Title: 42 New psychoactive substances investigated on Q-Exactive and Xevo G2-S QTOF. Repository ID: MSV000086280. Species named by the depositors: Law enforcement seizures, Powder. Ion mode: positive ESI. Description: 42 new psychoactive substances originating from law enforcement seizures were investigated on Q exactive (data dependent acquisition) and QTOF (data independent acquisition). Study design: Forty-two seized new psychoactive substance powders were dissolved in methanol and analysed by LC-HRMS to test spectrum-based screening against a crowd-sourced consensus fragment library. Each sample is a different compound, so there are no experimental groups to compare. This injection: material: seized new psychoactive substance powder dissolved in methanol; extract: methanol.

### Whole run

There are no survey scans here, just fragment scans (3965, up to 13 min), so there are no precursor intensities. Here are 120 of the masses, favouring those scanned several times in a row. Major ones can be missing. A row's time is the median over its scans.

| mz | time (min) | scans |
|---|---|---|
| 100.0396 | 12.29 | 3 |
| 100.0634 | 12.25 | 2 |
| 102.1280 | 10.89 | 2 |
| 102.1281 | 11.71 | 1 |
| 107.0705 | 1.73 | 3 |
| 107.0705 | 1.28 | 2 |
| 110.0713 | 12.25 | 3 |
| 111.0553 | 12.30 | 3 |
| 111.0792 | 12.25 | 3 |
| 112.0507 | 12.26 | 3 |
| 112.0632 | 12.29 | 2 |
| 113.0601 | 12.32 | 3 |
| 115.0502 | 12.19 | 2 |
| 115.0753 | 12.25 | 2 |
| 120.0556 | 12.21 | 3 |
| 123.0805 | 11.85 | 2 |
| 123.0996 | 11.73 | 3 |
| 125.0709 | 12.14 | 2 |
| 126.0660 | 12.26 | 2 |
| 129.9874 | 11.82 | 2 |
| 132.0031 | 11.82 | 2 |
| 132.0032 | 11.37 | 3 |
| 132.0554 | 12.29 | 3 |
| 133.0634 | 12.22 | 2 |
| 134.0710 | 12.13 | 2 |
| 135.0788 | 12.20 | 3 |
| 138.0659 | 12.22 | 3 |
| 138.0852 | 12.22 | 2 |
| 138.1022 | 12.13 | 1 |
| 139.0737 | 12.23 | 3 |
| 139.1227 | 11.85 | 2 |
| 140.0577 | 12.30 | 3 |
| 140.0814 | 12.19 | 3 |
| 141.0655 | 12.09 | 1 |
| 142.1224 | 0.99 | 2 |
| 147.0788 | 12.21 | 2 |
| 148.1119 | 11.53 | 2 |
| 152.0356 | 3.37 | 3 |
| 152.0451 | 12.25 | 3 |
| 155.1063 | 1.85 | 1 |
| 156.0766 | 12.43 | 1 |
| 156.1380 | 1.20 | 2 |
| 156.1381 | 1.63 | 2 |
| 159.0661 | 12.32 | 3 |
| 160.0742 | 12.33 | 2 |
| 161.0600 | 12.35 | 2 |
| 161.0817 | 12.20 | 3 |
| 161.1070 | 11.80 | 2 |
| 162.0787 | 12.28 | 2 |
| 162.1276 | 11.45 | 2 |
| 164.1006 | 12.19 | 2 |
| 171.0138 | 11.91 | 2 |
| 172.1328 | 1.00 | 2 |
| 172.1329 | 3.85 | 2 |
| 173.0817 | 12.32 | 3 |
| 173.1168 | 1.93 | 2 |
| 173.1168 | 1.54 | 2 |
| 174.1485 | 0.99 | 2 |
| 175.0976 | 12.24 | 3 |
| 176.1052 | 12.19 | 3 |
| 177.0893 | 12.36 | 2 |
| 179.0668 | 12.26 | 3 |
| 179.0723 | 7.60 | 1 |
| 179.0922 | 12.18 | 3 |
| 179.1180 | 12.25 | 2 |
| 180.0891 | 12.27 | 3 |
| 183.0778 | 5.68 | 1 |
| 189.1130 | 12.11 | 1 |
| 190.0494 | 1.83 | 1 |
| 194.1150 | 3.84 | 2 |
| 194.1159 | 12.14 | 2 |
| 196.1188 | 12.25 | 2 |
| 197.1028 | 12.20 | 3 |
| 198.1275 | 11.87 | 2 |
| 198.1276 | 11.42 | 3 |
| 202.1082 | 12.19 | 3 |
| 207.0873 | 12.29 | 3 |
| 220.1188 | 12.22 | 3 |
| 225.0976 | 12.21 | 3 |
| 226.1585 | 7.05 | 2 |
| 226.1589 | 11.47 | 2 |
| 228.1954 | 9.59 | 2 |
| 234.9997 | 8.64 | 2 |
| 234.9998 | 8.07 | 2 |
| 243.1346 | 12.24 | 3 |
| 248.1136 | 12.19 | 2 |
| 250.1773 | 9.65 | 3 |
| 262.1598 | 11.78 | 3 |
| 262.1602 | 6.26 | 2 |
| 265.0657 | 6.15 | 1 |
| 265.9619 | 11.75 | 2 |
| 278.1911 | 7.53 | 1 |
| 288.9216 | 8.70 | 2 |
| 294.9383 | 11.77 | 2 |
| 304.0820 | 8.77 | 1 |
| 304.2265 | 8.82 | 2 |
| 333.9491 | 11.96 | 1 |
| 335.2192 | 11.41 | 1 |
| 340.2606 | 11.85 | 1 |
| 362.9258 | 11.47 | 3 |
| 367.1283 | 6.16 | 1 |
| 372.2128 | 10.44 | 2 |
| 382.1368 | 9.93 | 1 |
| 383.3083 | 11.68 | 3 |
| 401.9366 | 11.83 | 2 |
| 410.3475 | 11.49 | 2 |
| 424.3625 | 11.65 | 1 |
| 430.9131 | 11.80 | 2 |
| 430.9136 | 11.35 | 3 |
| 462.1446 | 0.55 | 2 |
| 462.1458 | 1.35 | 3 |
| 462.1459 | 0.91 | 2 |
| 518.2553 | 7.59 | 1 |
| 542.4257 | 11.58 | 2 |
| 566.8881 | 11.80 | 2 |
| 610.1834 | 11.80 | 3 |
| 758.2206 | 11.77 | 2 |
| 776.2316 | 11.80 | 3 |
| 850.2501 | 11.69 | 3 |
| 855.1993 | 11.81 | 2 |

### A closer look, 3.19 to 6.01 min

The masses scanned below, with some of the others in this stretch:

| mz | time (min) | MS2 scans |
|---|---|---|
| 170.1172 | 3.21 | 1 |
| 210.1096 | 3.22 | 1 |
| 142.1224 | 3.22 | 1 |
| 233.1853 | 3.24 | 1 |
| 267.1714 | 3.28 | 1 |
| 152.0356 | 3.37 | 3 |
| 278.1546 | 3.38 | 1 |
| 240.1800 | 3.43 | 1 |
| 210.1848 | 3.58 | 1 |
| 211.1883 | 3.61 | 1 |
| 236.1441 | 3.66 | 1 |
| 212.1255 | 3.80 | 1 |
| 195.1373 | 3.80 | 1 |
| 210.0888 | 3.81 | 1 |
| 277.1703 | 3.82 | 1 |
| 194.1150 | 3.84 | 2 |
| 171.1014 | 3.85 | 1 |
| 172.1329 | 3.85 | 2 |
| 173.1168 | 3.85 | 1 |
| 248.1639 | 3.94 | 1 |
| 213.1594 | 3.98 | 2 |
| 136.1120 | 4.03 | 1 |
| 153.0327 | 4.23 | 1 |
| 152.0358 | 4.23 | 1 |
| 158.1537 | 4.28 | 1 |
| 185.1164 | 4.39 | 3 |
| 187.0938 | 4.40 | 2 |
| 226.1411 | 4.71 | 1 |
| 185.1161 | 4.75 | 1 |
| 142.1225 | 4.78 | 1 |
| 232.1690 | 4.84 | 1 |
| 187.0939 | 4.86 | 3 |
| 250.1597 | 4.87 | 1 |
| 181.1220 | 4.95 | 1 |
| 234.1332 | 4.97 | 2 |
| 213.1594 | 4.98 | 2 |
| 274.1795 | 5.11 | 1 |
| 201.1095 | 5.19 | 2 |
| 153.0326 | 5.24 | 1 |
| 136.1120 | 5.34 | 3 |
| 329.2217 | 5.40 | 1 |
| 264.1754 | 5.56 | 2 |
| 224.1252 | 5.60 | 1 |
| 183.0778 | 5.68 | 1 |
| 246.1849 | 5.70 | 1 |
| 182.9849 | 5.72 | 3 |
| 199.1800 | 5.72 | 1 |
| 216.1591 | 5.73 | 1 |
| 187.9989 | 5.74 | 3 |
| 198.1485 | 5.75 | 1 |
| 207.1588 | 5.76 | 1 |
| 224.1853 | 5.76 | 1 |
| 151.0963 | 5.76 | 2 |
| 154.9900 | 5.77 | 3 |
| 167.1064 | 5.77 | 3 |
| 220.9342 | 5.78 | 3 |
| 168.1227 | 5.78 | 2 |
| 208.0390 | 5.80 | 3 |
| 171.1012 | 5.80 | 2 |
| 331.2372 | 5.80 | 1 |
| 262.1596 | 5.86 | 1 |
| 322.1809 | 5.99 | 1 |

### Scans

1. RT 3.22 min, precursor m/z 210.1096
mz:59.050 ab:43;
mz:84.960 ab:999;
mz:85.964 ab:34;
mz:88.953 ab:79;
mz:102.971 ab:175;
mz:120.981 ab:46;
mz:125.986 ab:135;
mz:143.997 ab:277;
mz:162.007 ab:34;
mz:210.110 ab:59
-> Tentative composition C9H17NNaO3+. Another ion of the same compound would help confirm this. Some main peaks are unassigned, so the spectrum may be mixed.

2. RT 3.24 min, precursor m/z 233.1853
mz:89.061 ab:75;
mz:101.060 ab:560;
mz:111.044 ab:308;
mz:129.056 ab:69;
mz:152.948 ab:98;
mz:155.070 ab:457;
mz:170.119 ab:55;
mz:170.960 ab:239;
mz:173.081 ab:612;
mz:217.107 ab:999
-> Tentative composition C11H25N2O3+. Another ion of the same compound would help confirm this. Some main peaks are unassigned, so the spectrum may be mixed.

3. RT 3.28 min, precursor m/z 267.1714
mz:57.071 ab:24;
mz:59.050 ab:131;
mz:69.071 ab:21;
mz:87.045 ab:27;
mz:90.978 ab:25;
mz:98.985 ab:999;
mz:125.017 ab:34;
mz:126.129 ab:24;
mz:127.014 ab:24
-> Likely Tributyl phosphate, CCCCOP(=O)(OCCCC)OCCCC or a close isomer (C12H27O4P, [M+H]+). Likely class: Organic phosphoric acids and derivatives.
Possible structures for C12H27O4P [M+H]+ (probability): Tributyl phosphate, CCCCOP(=O)(OCCCC)OCCCC: 0.39; Triisobutyl phosphate, CC(C)COP(=O)(OCC(C)C)OCC(C)C: 0.06; not listed: 0.55

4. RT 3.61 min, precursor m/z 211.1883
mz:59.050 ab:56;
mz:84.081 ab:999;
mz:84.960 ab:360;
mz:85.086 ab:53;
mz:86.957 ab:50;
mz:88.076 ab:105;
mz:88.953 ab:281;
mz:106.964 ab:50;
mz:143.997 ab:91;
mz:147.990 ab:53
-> Not annotated.

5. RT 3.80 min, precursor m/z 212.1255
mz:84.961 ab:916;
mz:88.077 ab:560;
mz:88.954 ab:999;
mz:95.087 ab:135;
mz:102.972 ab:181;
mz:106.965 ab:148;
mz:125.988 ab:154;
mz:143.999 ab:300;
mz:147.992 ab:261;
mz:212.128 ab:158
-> Low-mass fragments fit 88.077 C4H10NO+.

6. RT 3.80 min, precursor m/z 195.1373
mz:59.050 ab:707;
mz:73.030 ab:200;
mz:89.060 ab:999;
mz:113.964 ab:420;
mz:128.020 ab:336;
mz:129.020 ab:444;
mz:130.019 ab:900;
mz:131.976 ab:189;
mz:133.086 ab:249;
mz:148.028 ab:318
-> Ion C12H19O2+, likely [M+H]+ of C12H18O2; structure open.

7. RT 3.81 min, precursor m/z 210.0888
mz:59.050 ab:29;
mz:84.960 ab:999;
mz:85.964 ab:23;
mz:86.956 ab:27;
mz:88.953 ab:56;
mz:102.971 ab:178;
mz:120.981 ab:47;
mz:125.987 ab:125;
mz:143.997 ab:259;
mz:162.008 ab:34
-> Composition C9H17KNO2+; not identified further. Another ion of the same compound would help confirm this. Some main peaks are unassigned, so the spectrum may be mixed.

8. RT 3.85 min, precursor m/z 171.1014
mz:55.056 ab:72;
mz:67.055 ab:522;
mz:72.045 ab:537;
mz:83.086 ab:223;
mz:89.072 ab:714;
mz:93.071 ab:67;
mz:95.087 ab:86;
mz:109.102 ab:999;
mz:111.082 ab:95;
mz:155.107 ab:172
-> Composition C9H15O3+; not identified further. Another ion of the same compound would help confirm this.

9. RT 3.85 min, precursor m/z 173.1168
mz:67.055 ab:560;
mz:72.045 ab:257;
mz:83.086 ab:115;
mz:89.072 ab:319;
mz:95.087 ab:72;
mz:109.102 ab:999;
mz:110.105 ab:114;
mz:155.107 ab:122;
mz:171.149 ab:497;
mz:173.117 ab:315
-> Composition C9H17O3+; not identified further.

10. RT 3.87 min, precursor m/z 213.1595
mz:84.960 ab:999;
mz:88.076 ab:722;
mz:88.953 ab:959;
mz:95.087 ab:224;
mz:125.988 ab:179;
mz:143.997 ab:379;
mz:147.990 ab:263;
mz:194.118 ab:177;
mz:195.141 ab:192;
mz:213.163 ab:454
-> Composition C11H21N2O2+; not identified further. Another ion of the same compound would help confirm this. Some main peaks are unassigned, so the spectrum may be mixed.

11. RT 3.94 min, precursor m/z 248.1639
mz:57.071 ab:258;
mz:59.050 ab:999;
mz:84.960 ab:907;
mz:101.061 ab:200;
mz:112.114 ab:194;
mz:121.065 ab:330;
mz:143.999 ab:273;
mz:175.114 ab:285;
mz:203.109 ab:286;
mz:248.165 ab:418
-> Ion C15H22NO2+, likely [M+H]+ of C15H21NO2; structure open. Likely class: Organooxygen compounds. A better scan would help confirm this.
Possible structures for C15H21NO2 [M+H]+ (probability): 1-(4-methoxyphenyl)-2-pyrrolidin-1-ylbutan-1-one, CCC(C(=O)c1ccc(OC)cc1)N1CCCC1: 0.41; not listed: 0.59

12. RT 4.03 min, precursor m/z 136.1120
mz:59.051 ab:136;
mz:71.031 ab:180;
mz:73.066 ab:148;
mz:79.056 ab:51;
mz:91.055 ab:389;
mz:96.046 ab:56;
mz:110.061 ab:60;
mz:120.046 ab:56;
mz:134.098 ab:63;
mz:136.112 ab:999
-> Mass differences fit C2H7N to 91.055. Composition C9H14N+; not identified further.

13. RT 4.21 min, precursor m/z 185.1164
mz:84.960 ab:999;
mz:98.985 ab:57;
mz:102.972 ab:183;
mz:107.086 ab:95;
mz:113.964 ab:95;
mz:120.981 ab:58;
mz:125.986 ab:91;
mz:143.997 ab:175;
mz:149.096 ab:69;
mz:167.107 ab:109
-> Mass differences fit H2O to 167.107. Tentative composition C10H17O3+. Another ion of the same compound would help confirm this. Some main peaks are unassigned, so the spectrum may be mixed.

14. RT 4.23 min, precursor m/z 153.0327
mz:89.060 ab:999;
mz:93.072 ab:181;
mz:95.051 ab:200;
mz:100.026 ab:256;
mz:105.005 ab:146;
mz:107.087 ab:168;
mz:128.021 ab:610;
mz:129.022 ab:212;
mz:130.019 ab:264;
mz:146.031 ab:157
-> Low-mass fragments fit 89.060 C4H9O2+. Commonly read as 89.060 (polyethylene glycol unit), though other structures fit.

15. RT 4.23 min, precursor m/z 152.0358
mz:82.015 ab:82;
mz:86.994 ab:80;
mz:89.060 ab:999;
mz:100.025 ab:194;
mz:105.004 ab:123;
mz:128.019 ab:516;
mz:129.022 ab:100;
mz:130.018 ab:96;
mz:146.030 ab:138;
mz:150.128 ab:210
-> Low-mass fragments fit 89.060 C4H9O2+. Commonly read as 89.060 (polyethylene glycol unit), though other structures fit.

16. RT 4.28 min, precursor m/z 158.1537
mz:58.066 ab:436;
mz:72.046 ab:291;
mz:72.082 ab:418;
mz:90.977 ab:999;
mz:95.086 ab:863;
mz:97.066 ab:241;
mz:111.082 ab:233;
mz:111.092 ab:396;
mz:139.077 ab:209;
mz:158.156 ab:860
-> Ion C9H20NO+, likely [M+H]+ of C9H19NO; structure open.

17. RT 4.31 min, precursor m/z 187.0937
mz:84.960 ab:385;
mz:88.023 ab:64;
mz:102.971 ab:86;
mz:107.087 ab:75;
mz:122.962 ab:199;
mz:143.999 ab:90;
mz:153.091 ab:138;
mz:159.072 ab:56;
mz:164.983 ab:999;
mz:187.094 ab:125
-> Not annotated.

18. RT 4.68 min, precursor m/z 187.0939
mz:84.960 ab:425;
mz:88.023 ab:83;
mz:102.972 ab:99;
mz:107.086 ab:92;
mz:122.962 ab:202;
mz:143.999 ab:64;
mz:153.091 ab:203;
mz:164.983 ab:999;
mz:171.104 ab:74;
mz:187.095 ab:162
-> Unknown.

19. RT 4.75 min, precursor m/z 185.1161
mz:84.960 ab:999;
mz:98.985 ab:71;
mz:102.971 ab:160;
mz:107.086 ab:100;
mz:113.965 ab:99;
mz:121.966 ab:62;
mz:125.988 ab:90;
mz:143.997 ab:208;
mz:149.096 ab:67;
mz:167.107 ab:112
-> Mass differences fit H2O to 167.107. Low-mass fragments fit 107.086 C8H11+.

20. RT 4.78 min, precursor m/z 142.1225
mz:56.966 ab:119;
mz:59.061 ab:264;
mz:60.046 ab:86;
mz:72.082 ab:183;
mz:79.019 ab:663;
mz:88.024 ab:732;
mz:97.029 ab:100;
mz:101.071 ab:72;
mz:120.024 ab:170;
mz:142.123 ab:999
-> Ion C8H16NO+, likely [M+H]+ of C8H15NO; structure open. Some main peaks are unassigned, so the spectrum may be mixed.

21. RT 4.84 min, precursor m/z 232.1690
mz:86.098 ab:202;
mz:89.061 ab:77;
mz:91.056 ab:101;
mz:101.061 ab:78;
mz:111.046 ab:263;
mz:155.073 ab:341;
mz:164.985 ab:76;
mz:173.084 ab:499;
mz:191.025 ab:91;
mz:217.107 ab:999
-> Low-mass fragments fit 91.056 C7H7+, 89.061 C4H9O2+, 86.098 C5H12N+. Commonly read as 86.098 (leucine or isoleucine immonium), though other structures fit.

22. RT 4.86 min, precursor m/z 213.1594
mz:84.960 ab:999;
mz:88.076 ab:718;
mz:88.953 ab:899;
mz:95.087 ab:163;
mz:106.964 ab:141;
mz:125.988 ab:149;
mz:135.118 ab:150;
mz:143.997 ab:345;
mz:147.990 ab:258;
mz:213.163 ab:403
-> Tentative composition C11H21N2O2+. This spectrum alone may not be enough to confirm it. Some main peaks are unassigned, so the spectrum may be mixed.

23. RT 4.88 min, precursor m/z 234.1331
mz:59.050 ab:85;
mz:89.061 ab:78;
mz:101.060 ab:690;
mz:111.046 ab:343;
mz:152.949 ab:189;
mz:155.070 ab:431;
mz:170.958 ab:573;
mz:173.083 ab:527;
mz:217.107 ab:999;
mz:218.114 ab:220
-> Mass differences fit NH3 to 217.107. [M+NH4]+ of C10H16O5; best candidate, uncertain: Lactone G (AA-DEG), O=C1CCCCC(=O)OCCOCCO1.
Possible structures for C10H16O5 [M+NH4]+ (probability): Lactone G (AA-DEG), O=C1CCCCC(=O)OCCOCCO1: 0.63; not listed: 0.37

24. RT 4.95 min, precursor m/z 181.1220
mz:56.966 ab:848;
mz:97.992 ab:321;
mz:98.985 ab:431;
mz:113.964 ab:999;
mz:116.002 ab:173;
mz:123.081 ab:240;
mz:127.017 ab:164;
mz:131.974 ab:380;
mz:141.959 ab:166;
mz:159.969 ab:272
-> Ion C11H17O2+, likely [M+H]+ of C11H16O2; structure open. Some main peaks are unassigned, so the spectrum may be mixed.

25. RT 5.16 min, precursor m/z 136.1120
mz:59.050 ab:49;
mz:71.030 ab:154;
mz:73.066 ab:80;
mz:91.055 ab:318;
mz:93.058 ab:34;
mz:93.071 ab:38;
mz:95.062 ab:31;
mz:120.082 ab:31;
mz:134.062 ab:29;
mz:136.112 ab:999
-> Composition C9H14N+; not identified further. Likely class: Benzene and substituted derivatives.

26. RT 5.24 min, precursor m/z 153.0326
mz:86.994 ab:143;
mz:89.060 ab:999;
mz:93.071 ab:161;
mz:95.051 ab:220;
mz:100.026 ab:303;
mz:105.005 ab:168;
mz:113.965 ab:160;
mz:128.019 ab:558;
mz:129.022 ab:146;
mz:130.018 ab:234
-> Low-mass fragments fit 89.060 C4H9O2+. Commonly read as 89.060 (polyethylene glycol unit), though other structures fit.

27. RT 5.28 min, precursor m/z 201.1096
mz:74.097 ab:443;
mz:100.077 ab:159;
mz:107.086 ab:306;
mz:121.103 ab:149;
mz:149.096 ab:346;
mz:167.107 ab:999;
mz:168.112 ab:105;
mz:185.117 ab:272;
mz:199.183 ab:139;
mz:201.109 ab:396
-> Tentative composition C8H18NaO4+. Another ion of the same compound would help confirm this. Some main peaks are unassigned, so the spectrum may be mixed.

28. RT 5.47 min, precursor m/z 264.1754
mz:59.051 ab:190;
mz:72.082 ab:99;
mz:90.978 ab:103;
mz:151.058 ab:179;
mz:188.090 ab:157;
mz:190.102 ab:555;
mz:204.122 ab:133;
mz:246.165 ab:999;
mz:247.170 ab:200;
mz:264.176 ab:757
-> Mass differences fit H2O to 246.165. Ion C16H23FNO+, likely [M+H]+ of C16H22FNO; structure open. Likely class: Organooxygen compounds. A better scan would help confirm this.
Possible structures for C16H22FNO [M+H]+ (probability): 1-(4-fluorophenyl)-2-pyrrolidin-1-ylhexan-1-one, CCCCC(C(=O)c1ccc(F)cc1)N1CCCC1: 0.37; not listed: 0.63

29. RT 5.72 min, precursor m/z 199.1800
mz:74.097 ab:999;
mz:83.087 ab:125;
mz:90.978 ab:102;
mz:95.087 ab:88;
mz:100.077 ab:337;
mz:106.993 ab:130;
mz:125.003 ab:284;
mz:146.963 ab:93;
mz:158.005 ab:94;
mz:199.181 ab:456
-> Ion C11H23N2O+, likely [M+H]+ of C11H22N2O; structure open. Likely class: Organic carbonic acids and derivatives.
Possible structures for C11H22N2O [M+H]+ (probability): 3-cyclohexyl-1,1-diethylurea, CCN(CC)C(=O)NC1CCCCC1: 0.36; not listed: 0.64

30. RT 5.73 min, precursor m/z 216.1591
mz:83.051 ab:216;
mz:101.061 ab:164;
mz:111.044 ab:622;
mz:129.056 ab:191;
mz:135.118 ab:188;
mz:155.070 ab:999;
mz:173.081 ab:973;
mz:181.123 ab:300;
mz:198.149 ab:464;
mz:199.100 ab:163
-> Mass differences fit H2O to 198.149, H2O + NH3 to 181.123. Composition C11H22NO3+; not identified further.

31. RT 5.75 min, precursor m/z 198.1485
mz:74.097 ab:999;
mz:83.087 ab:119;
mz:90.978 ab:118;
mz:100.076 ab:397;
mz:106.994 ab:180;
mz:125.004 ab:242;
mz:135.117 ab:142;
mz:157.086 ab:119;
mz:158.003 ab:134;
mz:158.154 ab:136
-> Tentative composition C11H20NO2+.

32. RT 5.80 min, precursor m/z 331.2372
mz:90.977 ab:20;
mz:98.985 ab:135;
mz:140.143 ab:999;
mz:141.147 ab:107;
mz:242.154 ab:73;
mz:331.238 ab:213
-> Tentative composition C20H31N2O2+.

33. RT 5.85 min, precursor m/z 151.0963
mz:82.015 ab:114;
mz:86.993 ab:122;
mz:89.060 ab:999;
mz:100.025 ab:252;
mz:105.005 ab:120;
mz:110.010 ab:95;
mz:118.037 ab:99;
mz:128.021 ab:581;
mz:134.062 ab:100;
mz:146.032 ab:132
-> Likely Triethylene glycol, OCCOCCOCCO (C6H14O4, [M+H]+).

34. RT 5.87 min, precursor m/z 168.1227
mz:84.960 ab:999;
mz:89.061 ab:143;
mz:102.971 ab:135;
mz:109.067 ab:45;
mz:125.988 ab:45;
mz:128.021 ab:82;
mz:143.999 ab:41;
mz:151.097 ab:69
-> Composition C6H18NO4+; not identified further. Some main peaks are unassigned, so the spectrum may be mixed.

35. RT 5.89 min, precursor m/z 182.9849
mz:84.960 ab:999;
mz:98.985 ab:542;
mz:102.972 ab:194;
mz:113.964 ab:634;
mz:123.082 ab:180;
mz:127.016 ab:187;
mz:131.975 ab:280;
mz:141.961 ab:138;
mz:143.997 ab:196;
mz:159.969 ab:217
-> No annotation.

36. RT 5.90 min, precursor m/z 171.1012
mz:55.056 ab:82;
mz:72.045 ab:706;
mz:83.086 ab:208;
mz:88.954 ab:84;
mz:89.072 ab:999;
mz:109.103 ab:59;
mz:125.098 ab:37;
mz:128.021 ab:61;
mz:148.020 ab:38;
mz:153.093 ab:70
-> Composition C9H15O3+; not identified further. Another ion of the same compound would help confirm this.

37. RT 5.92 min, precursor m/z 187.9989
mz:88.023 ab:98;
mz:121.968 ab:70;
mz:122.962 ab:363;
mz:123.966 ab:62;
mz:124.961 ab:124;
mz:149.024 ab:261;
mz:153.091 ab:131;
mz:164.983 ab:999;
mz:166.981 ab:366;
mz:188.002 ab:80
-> Likely inorganic or metal-containing ion.

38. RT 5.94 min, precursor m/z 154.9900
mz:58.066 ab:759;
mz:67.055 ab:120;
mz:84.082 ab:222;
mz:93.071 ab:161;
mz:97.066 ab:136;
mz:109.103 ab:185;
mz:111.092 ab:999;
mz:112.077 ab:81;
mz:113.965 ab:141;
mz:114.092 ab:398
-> No confident match or formula.

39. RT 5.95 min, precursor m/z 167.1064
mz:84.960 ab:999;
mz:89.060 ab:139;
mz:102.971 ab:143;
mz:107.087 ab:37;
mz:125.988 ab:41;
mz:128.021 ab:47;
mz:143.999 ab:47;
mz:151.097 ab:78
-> Mass differences fit C6H6 to 89.060. Tentative composition C10H15O2+. May be an in-source fragment. Some main peaks are unassigned, so the spectrum may be mixed.

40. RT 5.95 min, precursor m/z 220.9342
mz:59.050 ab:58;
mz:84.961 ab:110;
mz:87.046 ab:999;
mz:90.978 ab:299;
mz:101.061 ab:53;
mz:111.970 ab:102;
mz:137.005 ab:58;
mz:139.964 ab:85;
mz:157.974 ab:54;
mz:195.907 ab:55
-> Unassigned.

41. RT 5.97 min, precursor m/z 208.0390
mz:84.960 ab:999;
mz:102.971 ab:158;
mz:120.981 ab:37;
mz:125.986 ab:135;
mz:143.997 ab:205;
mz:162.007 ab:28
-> Probably not a sample metabolite as such: calcium adduct ion, CaC7H10N3O2+.

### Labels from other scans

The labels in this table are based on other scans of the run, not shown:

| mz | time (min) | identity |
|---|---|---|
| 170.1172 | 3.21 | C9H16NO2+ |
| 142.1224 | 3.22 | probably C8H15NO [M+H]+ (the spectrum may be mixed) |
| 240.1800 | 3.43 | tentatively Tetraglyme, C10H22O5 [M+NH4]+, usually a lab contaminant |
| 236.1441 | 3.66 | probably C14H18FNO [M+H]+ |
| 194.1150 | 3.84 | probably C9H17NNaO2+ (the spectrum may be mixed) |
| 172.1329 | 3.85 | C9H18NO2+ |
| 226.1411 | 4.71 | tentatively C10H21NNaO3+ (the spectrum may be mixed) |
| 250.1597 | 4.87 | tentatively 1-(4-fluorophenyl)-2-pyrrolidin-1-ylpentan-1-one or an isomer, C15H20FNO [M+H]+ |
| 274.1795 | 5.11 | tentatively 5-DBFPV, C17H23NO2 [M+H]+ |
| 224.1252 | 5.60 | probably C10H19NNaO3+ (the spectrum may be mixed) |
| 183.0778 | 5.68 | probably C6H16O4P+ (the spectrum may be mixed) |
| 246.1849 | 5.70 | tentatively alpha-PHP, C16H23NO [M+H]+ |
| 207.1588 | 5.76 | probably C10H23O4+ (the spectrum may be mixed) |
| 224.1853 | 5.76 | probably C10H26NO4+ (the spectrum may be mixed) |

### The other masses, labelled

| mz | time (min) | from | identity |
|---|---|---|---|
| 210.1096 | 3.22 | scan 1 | tentatively C9H17NNaO3+ (the spectrum may be mixed) |
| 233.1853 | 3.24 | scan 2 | tentatively C11H25N2O3+ (the spectrum may be mixed) |
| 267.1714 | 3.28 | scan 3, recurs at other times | likely Tributyl phosphate or an isomer, C12H27O4P [M+H]+, usually a lab contaminant (perhaps background, or a peak's tail) |
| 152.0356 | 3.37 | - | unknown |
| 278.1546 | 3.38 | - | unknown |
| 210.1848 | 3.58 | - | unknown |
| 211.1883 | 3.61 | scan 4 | unknown |
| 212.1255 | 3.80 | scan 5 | unknown |
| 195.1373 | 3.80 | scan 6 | probably C12H18O2 [M+H]+ |
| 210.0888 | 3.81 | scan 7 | probably C9H17KNO2+ (the spectrum may be mixed) |
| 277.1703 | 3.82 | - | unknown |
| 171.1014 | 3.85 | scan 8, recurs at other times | probably C9H15O3+ (perhaps background, or a peak's tail) |
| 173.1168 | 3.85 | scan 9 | C9H17O3+ |
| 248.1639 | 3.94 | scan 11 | probably C15H21NO2 [M+H]+ |
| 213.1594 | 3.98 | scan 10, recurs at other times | probably C11H21N2O2+ (the spectrum may be mixed) (perhaps background, or a peak's tail) |
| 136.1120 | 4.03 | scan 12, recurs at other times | probably C9H14N+ (perhaps background, or a peak's tail) |
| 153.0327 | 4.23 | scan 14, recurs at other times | unknown (perhaps background, or a peak's tail) |
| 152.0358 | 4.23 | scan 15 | unknown |
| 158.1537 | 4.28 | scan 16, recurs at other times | probably C9H19NO [M+H]+ (perhaps background, or a peak's tail) |
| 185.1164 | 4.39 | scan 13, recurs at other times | tentatively C10H17O3+ (the spectrum may be mixed) (perhaps background, or a peak's tail) |
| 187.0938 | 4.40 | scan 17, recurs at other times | unknown (perhaps background, or a peak's tail) |
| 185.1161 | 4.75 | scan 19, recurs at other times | unknown (perhaps background, or a peak's tail) |
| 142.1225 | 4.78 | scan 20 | probably C8H15NO [M+H]+ (the spectrum may be mixed) |
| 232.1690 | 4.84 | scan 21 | unknown |
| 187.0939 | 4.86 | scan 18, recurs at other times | unknown (perhaps background, or a peak's tail) |
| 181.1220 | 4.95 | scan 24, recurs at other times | probably C11H16O2 [M+H]+ (the spectrum may be mixed) (perhaps background, or a peak's tail) |
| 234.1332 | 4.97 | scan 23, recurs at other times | tentatively Lactone G (AA-DEG), C10H16O5 [M+NH4]+, usually a lab contaminant (perhaps background, or a peak's tail) |
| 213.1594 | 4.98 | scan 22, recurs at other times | tentatively C11H21N2O2+ (the spectrum may be mixed) (perhaps background, or a peak's tail) |
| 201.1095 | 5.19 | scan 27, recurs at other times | tentatively C8H18NaO4+ (the spectrum may be mixed) (perhaps background, or a peak's tail) |
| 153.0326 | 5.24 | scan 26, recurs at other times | unknown (perhaps background, or a peak's tail) |
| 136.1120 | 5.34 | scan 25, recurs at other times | C9H14N+ (perhaps background, or a peak's tail) |
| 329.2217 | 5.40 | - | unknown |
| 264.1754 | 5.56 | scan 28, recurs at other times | probably C16H22FNO [M+H]+ (perhaps background, or a peak's tail) |
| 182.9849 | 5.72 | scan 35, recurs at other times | unknown (perhaps background, or a peak's tail) |
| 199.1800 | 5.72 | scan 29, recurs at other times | probably C11H22N2O [M+H]+ (perhaps background, or a peak's tail) |
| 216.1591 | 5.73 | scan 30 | C11H22NO3+ |
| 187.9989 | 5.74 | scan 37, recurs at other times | probably an inorganic or metal-containing ion (perhaps background, or a peak's tail) |
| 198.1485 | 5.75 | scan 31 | tentatively C11H20NO2+ |
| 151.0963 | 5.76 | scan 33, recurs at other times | likely Triethylene glycol, C6H14O4 [M+H]+, usually a lab contaminant (perhaps background, or a peak's tail) |
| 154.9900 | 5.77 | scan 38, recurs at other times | unknown (perhaps background, or a peak's tail) |
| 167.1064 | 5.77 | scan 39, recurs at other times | tentatively C10H15O2+ (the spectrum may be mixed) (perhaps background, or a peak's tail) |
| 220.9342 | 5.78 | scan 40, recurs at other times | unknown (perhaps background, or a peak's tail) |
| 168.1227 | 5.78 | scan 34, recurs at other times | probably C6H18NO4+ (the spectrum may be mixed) (perhaps background, or a peak's tail) |
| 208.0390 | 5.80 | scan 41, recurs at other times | probably a calcium adduct ion (perhaps background, or a peak's tail) |
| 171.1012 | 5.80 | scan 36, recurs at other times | probably C9H15O3+ (perhaps background, or a peak's tail) |
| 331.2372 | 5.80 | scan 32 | tentatively C20H31N2O2+ |
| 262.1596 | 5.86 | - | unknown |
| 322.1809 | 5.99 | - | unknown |